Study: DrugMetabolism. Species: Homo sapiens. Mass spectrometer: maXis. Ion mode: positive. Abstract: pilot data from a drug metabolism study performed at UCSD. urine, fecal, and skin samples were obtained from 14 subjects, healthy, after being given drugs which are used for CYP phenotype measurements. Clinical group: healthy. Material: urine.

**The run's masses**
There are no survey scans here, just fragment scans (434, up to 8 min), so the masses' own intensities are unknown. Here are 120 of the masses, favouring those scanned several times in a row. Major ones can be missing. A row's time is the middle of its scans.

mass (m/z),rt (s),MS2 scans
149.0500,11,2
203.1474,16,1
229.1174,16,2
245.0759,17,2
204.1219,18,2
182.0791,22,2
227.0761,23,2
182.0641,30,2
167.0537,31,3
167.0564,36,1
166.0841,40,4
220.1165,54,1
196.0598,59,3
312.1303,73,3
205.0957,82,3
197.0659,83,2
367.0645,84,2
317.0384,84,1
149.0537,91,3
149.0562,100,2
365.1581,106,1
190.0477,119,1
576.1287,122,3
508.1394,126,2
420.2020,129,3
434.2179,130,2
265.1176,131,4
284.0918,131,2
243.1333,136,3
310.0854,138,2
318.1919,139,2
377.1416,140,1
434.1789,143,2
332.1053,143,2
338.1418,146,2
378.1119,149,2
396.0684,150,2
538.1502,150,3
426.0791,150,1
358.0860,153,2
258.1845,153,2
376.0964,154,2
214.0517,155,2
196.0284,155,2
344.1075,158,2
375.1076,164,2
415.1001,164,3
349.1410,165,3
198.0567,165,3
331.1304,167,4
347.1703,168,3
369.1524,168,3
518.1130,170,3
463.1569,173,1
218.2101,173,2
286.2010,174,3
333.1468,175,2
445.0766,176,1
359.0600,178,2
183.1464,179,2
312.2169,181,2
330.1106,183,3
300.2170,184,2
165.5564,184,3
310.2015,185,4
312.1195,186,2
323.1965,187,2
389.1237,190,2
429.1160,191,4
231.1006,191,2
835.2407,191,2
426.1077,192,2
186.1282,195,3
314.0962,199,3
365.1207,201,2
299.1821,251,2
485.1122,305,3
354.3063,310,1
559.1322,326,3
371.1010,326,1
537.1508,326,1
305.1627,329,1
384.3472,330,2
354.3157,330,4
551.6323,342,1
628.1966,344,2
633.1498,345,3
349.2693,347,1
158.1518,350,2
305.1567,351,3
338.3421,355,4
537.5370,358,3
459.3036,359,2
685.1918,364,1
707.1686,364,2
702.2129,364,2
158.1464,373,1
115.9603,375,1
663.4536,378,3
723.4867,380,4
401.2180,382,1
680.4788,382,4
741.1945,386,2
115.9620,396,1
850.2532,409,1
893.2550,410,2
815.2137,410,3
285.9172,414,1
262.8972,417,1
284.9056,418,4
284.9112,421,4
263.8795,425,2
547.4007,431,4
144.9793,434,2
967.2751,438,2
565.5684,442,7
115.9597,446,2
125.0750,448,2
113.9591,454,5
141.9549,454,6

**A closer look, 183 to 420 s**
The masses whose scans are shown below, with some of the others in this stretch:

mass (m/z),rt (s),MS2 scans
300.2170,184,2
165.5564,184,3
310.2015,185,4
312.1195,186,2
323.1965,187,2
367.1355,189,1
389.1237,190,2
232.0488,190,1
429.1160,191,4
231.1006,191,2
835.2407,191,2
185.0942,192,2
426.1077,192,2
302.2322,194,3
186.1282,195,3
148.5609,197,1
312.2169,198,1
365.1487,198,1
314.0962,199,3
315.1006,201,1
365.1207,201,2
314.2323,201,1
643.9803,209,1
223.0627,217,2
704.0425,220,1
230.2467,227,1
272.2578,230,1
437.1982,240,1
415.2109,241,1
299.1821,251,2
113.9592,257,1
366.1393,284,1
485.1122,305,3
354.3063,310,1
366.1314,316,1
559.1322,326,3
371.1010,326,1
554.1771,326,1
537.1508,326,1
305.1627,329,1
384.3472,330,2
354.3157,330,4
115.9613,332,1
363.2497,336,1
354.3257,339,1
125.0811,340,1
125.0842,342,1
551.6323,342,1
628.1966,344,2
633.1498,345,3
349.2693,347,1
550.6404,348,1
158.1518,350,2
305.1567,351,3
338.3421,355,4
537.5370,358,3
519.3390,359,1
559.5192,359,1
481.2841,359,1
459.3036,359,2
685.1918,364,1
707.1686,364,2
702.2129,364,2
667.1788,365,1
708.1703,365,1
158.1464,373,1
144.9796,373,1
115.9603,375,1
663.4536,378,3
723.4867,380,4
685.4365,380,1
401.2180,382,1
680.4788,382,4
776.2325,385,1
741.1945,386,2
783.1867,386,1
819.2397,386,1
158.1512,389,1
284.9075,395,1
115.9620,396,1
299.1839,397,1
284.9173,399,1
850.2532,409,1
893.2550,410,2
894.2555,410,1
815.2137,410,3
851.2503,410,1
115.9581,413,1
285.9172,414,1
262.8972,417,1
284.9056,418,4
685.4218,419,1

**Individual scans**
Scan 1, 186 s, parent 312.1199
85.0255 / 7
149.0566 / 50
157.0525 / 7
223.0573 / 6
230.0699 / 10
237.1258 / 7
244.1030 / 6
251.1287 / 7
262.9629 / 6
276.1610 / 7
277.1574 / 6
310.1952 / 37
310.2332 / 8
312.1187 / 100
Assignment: Tentative composition C16H19NNaO4+.

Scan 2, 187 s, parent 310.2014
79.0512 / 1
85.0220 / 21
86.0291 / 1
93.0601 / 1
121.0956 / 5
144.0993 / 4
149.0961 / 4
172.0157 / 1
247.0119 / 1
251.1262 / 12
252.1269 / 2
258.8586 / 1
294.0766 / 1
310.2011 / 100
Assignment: The ion is C17H28NO4+.

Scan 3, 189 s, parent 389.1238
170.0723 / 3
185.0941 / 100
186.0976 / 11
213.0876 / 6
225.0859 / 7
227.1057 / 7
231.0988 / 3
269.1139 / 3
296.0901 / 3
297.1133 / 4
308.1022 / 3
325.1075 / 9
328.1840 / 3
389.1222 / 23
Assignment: Tentative composition C20H21O8+. Estimated probability 0.74.
Peaks:
- 185.0941 C13H13O+
- 227.1057 C15H15O2+
- 325.1075 C19H17O5+
- 389.1222 C20H21O8+ (precursor)

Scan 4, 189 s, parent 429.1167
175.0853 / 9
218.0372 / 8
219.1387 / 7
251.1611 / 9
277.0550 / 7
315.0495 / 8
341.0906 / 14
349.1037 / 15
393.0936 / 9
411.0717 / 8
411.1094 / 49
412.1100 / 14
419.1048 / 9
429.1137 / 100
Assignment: The ion is C20H22NaO9+. This scan alone may not settle the call.

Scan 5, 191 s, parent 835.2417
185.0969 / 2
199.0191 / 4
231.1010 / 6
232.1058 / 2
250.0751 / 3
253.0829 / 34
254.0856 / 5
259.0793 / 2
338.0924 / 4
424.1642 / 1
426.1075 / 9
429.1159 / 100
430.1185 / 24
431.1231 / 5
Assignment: Tentative composition C40H44NaO18+. Estimated probability 0.83. Class: Organooxygen compounds.
Peaks:
- 231.1010 C14H15O3+

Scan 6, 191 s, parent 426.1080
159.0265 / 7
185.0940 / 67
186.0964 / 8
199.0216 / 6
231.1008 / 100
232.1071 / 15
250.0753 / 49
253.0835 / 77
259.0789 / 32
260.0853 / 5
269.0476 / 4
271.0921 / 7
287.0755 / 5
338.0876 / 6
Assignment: Losses from the precursor: C6H8O6 to 250.0753. No formula scored well. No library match.

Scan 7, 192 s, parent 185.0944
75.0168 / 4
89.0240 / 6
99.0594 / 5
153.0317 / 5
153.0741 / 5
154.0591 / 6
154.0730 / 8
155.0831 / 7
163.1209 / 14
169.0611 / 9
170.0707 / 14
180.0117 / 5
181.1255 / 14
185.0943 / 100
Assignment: The ion is C13H13O+. May be an in-source fragment.

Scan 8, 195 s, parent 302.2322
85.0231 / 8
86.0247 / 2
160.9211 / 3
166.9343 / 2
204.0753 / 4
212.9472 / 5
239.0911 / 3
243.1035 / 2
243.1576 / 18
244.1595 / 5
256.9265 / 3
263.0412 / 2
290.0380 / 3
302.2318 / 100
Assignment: Tentative composition C16H32NO4+. This scan alone may not settle the call.

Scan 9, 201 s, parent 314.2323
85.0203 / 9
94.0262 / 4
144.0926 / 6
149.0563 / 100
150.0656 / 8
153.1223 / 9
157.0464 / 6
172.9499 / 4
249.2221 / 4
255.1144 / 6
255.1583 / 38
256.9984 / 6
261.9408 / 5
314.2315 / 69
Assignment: The ion is C17H32NO4+.

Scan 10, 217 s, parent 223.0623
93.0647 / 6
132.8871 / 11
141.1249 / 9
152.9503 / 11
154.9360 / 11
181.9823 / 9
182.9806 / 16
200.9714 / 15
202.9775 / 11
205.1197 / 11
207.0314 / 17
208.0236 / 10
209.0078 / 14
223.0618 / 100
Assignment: Reads as siloxane background ion. This scan alone may not settle the call. Estimated probability 0.93.

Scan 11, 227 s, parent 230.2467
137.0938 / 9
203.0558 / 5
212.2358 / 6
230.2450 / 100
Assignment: Tentative composition C14H32NO+.

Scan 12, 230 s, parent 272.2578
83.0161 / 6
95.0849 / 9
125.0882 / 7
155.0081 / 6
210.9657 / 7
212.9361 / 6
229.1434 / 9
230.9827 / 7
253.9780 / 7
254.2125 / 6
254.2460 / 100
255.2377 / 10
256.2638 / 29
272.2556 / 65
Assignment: Tentative composition C16H34NO2+. Estimated probability 0.83.
Ranked candidates for C16H33NO2 [M+H]+:
- 3-dehydrohexadecasphinganine, CCCCCCCCCCCCCC(=O)C(N)CO: 8%
- 2-hydroxy-N-methylpentadecanamide, CCCCCCCCCCCCCC(O)C(=O)NC: 5%
- other: 87%
Peaks:
- 95.0849 C7H11+
- 254.2460 C16H32NO+
- 272.2556 C16H34NO2+ (precursor)

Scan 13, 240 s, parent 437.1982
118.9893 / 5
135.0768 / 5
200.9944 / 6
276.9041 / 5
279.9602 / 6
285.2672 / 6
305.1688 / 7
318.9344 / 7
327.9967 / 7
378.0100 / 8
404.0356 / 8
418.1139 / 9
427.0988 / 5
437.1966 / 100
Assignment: Tentative composition C24H30NaO6+. Another ion of the same compound would help confirm this.

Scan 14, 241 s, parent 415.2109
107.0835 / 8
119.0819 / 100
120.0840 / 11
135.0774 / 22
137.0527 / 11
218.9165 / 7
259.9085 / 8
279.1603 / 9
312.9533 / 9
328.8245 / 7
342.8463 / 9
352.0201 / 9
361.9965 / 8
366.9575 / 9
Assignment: Tentative composition C24H31O6+. Much of the strong signal is not assigned to this ion.

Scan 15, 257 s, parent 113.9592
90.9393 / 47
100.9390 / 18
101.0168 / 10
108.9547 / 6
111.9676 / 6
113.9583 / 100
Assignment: Reads as inorganic or metal-containing ion. This scan alone may not settle the call. Estimated probability 0.70.

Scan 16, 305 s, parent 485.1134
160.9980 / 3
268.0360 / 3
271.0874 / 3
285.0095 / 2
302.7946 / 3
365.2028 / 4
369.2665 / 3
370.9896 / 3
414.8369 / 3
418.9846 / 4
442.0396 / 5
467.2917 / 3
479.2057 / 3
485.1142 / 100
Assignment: Tentative composition C23H21F3N2NaO3S+. Another ion of the same compound would help confirm this.

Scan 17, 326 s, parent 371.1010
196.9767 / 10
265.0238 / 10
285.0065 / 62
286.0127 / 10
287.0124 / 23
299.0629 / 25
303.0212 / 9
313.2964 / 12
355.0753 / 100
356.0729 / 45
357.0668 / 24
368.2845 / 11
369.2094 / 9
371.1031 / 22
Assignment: Reads as siloxane background ion. Estimated probability 0.95.

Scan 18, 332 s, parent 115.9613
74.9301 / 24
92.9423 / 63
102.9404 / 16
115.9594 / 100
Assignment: Reads as inorganic or metal-containing ion. Estimated probability 0.80.

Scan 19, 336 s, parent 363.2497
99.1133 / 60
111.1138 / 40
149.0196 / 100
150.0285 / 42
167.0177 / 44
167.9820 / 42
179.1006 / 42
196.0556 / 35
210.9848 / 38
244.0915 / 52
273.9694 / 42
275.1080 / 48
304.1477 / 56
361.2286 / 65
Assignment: Tentative composition C22H35O4+. This scan alone may not settle the call. Much of the strong signal is not assigned to this ion.

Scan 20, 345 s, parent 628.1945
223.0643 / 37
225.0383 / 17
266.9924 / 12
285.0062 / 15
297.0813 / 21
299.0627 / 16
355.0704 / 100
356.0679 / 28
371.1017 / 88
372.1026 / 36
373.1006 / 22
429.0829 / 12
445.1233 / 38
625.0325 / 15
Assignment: Reads as siloxane background ion. This scan alone may not settle the call. Estimated probability 0.93.

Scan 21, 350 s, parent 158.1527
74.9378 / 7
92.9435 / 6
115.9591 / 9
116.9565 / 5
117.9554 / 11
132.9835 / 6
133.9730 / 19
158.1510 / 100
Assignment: Reads as inorganic or metal-containing ion. Estimated probability 0.80.

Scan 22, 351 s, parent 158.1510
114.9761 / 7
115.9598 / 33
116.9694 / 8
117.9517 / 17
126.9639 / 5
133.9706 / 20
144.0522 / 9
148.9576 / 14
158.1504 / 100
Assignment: Reads as inorganic or metal-containing ion. This scan alone may not settle the call. Estimated probability 0.58.

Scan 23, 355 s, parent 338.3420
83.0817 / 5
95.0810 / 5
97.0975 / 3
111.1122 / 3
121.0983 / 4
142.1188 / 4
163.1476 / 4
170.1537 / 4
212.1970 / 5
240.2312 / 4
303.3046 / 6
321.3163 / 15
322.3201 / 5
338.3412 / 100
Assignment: Probably FA 22:1 amide, C22H43NO, as [M+H]+.

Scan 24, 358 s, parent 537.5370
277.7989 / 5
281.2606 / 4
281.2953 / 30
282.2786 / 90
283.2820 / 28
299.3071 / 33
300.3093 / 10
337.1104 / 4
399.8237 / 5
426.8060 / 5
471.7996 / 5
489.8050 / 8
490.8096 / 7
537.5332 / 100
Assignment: Tentatively N-[2-(hexadecanoylamino)ethyl]hexadecanamide, CCCCCCCCCCCCCCCC(=O)NCCNC(=O)CCCCCCCCCCCCCCC or a related isomer (C34H68N2O2, [M+H]+). Estimated probability 0.62. Class: Fatty Acyls. This scan alone may not settle the call.
Peaks:
- 281.2953 C18H37N2+
- 282.2786 C18H36NO+
- 299.3071 C18H39N2O+
- 537.5332 C34H69N2O2+ (precursor)

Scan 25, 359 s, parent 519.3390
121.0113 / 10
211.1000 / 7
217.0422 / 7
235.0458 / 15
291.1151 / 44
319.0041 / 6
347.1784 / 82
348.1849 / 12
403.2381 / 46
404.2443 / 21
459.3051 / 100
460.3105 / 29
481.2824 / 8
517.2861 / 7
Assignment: Tentative composition C30H49NO4P+. What was isolated is the M+1 isotope of that ion. Estimated probability 0.54.

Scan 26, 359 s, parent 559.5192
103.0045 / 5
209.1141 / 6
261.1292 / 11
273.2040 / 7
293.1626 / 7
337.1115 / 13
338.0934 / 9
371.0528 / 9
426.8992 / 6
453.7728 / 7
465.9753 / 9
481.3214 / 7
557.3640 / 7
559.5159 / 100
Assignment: Comes out with scan 24, and together they fit one molecule, C34H68N2O2, as [M+H]+ there and [M+Na]+ here. So this ion is probably C34H68N2NaO2+.

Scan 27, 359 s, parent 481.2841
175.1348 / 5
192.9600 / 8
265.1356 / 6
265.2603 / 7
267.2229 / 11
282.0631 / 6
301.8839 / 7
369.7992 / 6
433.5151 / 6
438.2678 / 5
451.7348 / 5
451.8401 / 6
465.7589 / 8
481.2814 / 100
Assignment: The ion is C28H43NaO3P+. Another ion of the same compound would help confirm this.

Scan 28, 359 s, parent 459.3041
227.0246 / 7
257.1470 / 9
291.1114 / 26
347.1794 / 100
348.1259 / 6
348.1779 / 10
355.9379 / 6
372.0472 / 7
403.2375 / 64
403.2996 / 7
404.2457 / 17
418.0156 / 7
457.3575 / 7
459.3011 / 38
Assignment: C28H44O3P+; most likely C28H43O3P as [M+H]+. No structure assigned. Estimated probability 0.85. Class: Benzene and substituted derivatives. This scan alone may not settle the call.
Ranked candidates for C28H43O3P [M+H]+:
- bis(2,4-ditert-butylphenyl) hydrogen phosphite, CC(C)(C)c1ccc(OP(O)Oc2ccc(C(C)(C)C)cc2C(C)(C)C)c(C(C)(C)C)c1: 44%
- bis(3,5-ditert-butylphenyl) hydrogen phosphite, CC(C)(C)c1cc(OP(O)Oc2cc(C(C)(C)C)cc(C(C)(C)C)c2)cc(C(C)(C)C)c1: 3%
- bis(3,4-ditert-butylphenyl) hydrogen phosphite, CC(C)(C)c1ccc(OP(O)Oc2ccc(C(C)(C)C)c(C(C)(C)C)c2)cc1C(C)(C)C: 3%
- other: 50%
Peaks:
- 291.1114 C16H20O3P+
- 403.2375 C24H36O3P+
- 459.3011 C28H44O3P+ (precursor)

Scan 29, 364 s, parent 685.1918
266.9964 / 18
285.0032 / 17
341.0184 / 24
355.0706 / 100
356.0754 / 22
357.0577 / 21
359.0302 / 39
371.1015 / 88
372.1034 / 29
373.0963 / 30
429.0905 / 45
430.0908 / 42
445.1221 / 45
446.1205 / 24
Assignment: Tentative formulas, best first: C37H33O13+, score 0.15. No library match.

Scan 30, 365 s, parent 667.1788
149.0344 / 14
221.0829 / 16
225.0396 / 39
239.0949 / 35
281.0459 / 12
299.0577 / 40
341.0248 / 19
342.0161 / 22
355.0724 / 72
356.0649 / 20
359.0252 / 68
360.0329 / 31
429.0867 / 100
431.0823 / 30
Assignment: Reads as siloxane background ion. This scan alone may not settle the call. Estimated probability 0.91.

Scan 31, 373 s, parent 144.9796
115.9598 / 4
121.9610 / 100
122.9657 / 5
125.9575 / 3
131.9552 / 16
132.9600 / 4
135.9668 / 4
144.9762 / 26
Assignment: Reads as inorganic or metal-containing ion. This scan alone may not settle the call. Estimated probability 0.77.

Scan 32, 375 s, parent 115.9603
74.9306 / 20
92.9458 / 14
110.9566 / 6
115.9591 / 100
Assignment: Reads as inorganic or metal-containing ion. Estimated probability 0.80.

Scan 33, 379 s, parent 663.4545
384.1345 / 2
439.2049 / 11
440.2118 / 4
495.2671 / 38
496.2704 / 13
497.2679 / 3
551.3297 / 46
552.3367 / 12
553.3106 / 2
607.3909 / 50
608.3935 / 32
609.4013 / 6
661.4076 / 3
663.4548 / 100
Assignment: Tris(2,4-di-tert-butylphenyl)phosphate, C42H63O4P, [M+H]+, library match (level 2). SMILES CC(C)(C)c1ccc(OP(=O)(Oc2ccc(C(C)(C)C)cc2C(C)(C)C)Oc2ccc(C(C)(C)C)cc2C(C)(C)C)c(C(C)(C)C)c1. Class: Organic phosphoric acids and derivatives.
Peaks:
- 439.2049 C26H32O4P+
- 495.2671 C30H40O4P+
- 551.3297 C34H48O4P+
- 607.3909 C38H56O4P+
- 609.4013 C38H58O4P+
- 663.4548 C42H64O4P+ (precursor)

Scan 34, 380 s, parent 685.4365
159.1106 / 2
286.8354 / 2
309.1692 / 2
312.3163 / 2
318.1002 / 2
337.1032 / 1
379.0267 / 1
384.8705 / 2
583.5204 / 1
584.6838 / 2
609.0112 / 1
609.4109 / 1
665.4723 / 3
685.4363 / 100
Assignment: Appears at about the same time as scan 33, and together they fit one molecule, C42H63O4P, as [M+H]+ there and [M+Na]+ here. So this ion is probably C42H63NaO4P+.

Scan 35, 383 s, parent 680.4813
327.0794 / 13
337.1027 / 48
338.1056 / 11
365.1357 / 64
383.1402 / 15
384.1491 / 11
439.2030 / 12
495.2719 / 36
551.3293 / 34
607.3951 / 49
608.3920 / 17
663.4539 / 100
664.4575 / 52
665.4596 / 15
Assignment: Comes out with scan 33, and the two masses fit one molecule, C42H63O4P, as [M+H]+ there and [M+NH4]+ here. [M+NH4]+ of C42H63O4P; best candidate, uncertain: Tris(2,4-di-tert-butylphenyl)phosphate, CC(C)(C)c1ccc(OP(=O)(Oc2ccc(C(C)(C)C)cc2C(C)(C)C)Oc2ccc(C(C)(C)C)cc2C(C)(C)C)c(C(C)(C)C)c1. Estimated probability 0.60. Class: Organic phosphoric acids and derivatives.
Ranked candidates for C42H63O4P [M+NH4]+:
- Tris(2,4-di-tert-butylphenyl)phosphate, CC(C)(C)c1ccc(OP(=O)(Oc2ccc(C(C)(C)C)cc2C(C)(C)C)Oc2ccc(C(C)(C)C)cc2C(C)(C)C)c(C(C)(C)C)c1: 60%
- other: 40%
Peaks:
- 383.1402 C22H24O4P+
- 439.2030 C26H32O4P+
- 551.3293 C34H48O4P+
- 663.4539 C42H64O4P+

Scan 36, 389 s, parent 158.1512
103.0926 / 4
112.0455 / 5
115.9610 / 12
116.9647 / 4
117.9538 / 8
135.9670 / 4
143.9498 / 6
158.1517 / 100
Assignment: Reads as inorganic or metal-containing ion. This scan alone may not settle the call. Estimated probability 0.74.

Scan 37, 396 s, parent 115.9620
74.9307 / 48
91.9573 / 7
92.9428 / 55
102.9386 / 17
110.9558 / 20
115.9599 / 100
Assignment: Reads as inorganic or metal-containing ion. Estimated probability 0.80.

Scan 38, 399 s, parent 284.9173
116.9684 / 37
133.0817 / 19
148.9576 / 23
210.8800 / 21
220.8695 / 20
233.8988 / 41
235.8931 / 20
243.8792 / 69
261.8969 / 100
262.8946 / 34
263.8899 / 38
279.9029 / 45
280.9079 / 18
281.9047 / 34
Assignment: Reads as inorganic or metal-containing ion. This scan alone may not settle the call. Estimated probability 0.65.

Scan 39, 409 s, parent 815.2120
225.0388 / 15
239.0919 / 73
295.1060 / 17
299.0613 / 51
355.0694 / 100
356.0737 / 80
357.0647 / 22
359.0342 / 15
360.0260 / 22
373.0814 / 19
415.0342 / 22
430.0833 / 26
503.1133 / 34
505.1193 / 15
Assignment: Reads as siloxane background ion. Estimated probability 0.95.

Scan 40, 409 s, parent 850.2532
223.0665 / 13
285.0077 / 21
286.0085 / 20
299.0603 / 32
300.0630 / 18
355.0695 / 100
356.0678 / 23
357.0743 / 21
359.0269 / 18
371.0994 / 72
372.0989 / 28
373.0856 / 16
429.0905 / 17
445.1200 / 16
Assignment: Reads as siloxane background ion. This scan alone may not settle the call. Estimated probability 0.93.

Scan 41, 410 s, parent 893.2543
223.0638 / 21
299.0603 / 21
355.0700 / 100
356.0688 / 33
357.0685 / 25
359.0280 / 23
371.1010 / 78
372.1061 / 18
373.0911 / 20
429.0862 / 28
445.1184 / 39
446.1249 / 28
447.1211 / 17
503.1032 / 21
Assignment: Reads as siloxane background ion. This scan alone may not settle the call. Estimated probability 0.93.

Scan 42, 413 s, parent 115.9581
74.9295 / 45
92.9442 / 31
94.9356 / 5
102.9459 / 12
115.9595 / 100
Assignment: Reads as inorganic or metal-containing ion. Estimated probability 0.80.

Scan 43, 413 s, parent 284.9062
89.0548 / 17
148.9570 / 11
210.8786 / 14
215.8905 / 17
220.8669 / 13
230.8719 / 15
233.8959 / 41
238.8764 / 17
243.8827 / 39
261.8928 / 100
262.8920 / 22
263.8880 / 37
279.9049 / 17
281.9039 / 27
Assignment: Reads as inorganic or metal-containing ion. Estimated probability 0.80.

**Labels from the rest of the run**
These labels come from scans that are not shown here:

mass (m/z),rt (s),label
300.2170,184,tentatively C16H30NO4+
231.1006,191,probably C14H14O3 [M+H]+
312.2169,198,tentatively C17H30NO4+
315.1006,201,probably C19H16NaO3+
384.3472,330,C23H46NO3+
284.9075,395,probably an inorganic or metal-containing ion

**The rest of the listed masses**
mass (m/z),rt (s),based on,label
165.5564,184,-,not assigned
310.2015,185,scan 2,probably C17H28NO4+
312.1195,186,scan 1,tentatively C16H19NNaO4+
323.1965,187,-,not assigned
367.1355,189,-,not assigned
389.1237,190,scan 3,tentatively C20H21O8+
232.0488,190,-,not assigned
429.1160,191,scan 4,probably C20H22NaO9+
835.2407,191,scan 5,tentatively C40H44NaO18+
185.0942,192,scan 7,probably C13H13O+
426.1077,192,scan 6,not assigned
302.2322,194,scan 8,tentatively C16H32NO4+
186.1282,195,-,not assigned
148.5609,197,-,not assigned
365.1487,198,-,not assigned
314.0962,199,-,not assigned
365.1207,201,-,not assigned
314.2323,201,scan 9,probably C17H32NO4+
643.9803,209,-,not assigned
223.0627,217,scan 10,probably a siloxane background ion
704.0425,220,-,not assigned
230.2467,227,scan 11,tentatively C14H32NO+
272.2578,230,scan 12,tentatively C16H34NO2+
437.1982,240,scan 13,tentatively C24H30NaO6+
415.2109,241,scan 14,tentatively C24H31O6+ (the spectrum may be mixed)
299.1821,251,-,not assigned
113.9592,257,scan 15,probably an inorganic or metal-containing ion
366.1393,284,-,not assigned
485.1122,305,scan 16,tentatively C23H21F3N2NaO3S+
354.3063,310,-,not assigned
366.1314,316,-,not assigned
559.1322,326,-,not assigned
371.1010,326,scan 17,probably a siloxane background ion
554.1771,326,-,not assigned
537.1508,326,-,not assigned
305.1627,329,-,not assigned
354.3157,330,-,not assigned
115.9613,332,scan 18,probably an inorganic or metal-containing ion
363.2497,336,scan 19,tentatively C22H35O4+ (the spectrum may be mixed)
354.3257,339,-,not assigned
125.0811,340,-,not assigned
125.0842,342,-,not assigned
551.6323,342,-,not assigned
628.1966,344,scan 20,probably a siloxane background ion
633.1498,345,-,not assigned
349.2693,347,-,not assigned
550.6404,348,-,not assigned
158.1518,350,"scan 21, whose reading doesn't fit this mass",not assigned
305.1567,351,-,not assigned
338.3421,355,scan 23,"likely FA 22:1 amide, C22H43NO [M+H]+, usually a lab contaminant"
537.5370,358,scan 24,"tentatively N-[2-(hexadecanoylamino)ethyl]hexadecanamide or an isomer, C34H68N2O2 [M+H]+, usually a lab contaminant"
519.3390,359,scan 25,perhaps an isotope peak of C30H49NO4P+
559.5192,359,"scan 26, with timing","probably [M+Na]+ of the molecule that gives 537.5370 (tentatively N-[2-(hexadecanoylamino)ethyl]hexadecanamide or an isomer), usually a lab contaminant"
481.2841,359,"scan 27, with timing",probably [M+Na]+ of the molecule that gives 459.3036 (C28H43O3P)
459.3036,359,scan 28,probably C28H43O3P [M+H]+
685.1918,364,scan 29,not assigned
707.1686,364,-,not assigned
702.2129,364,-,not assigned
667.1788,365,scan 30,probably a siloxane background ion
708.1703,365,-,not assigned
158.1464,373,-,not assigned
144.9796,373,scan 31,probably an inorganic or metal-containing ion
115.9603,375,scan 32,probably an inorganic or metal-containing ion
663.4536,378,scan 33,"putatively Tris(2,4-di-tert-butylphenyl)phosphate, C42H63O4P [M+H]+, usually a lab contaminant"
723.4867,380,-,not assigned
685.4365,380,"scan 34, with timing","probably [M+Na]+ of the molecule that gives 663.4536 (putatively Tris(2,4-di-tert-butylphenyl)phosphate), usually a lab contaminant"
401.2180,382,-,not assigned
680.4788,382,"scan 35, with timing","probably [M+NH4]+ of the molecule that gives 663.4536 (putatively Tris(2,4-di-tert-butylphenyl)phosphate), usually a lab contaminant"
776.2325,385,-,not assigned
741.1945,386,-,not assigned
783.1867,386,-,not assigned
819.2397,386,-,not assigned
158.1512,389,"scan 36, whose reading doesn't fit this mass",not assigned
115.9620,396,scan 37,probably an inorganic or metal-containing ion
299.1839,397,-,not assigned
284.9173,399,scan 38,probably an inorganic or metal-containing ion
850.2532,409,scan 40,probably a siloxane background ion
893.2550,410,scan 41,probably a siloxane background ion
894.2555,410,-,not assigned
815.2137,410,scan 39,probably a siloxane background ion
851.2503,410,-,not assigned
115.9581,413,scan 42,probably an inorganic or metal-containing ion
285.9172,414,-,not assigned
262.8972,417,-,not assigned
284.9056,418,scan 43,probably an inorganic or metal-containing ion
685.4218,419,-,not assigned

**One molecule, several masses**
- At 358 s, 2 masses probably come from one molecule, tentatively N-[2-(hexadecanoylamino)ethyl]hexadecanamide or an isomer (C34H68N2O2), usually a lab contaminant: 537.5370 [M+H]+ and 559.5192 [M+Na]+.
- At 359 s, 2 masses probably come from one molecule, C28H43O3P: 459.3036 [M+H]+ and 481.2841 [M+Na]+.
- At 378 s, 3 masses probably come from one molecule, putatively Tris(2,4-di-tert-butylphenyl)phosphate (C42H63O4P), usually a lab contaminant: 663.4536 [M+H]+, 685.4365 [M+Na]+ and 680.4788 [M+NH4]+.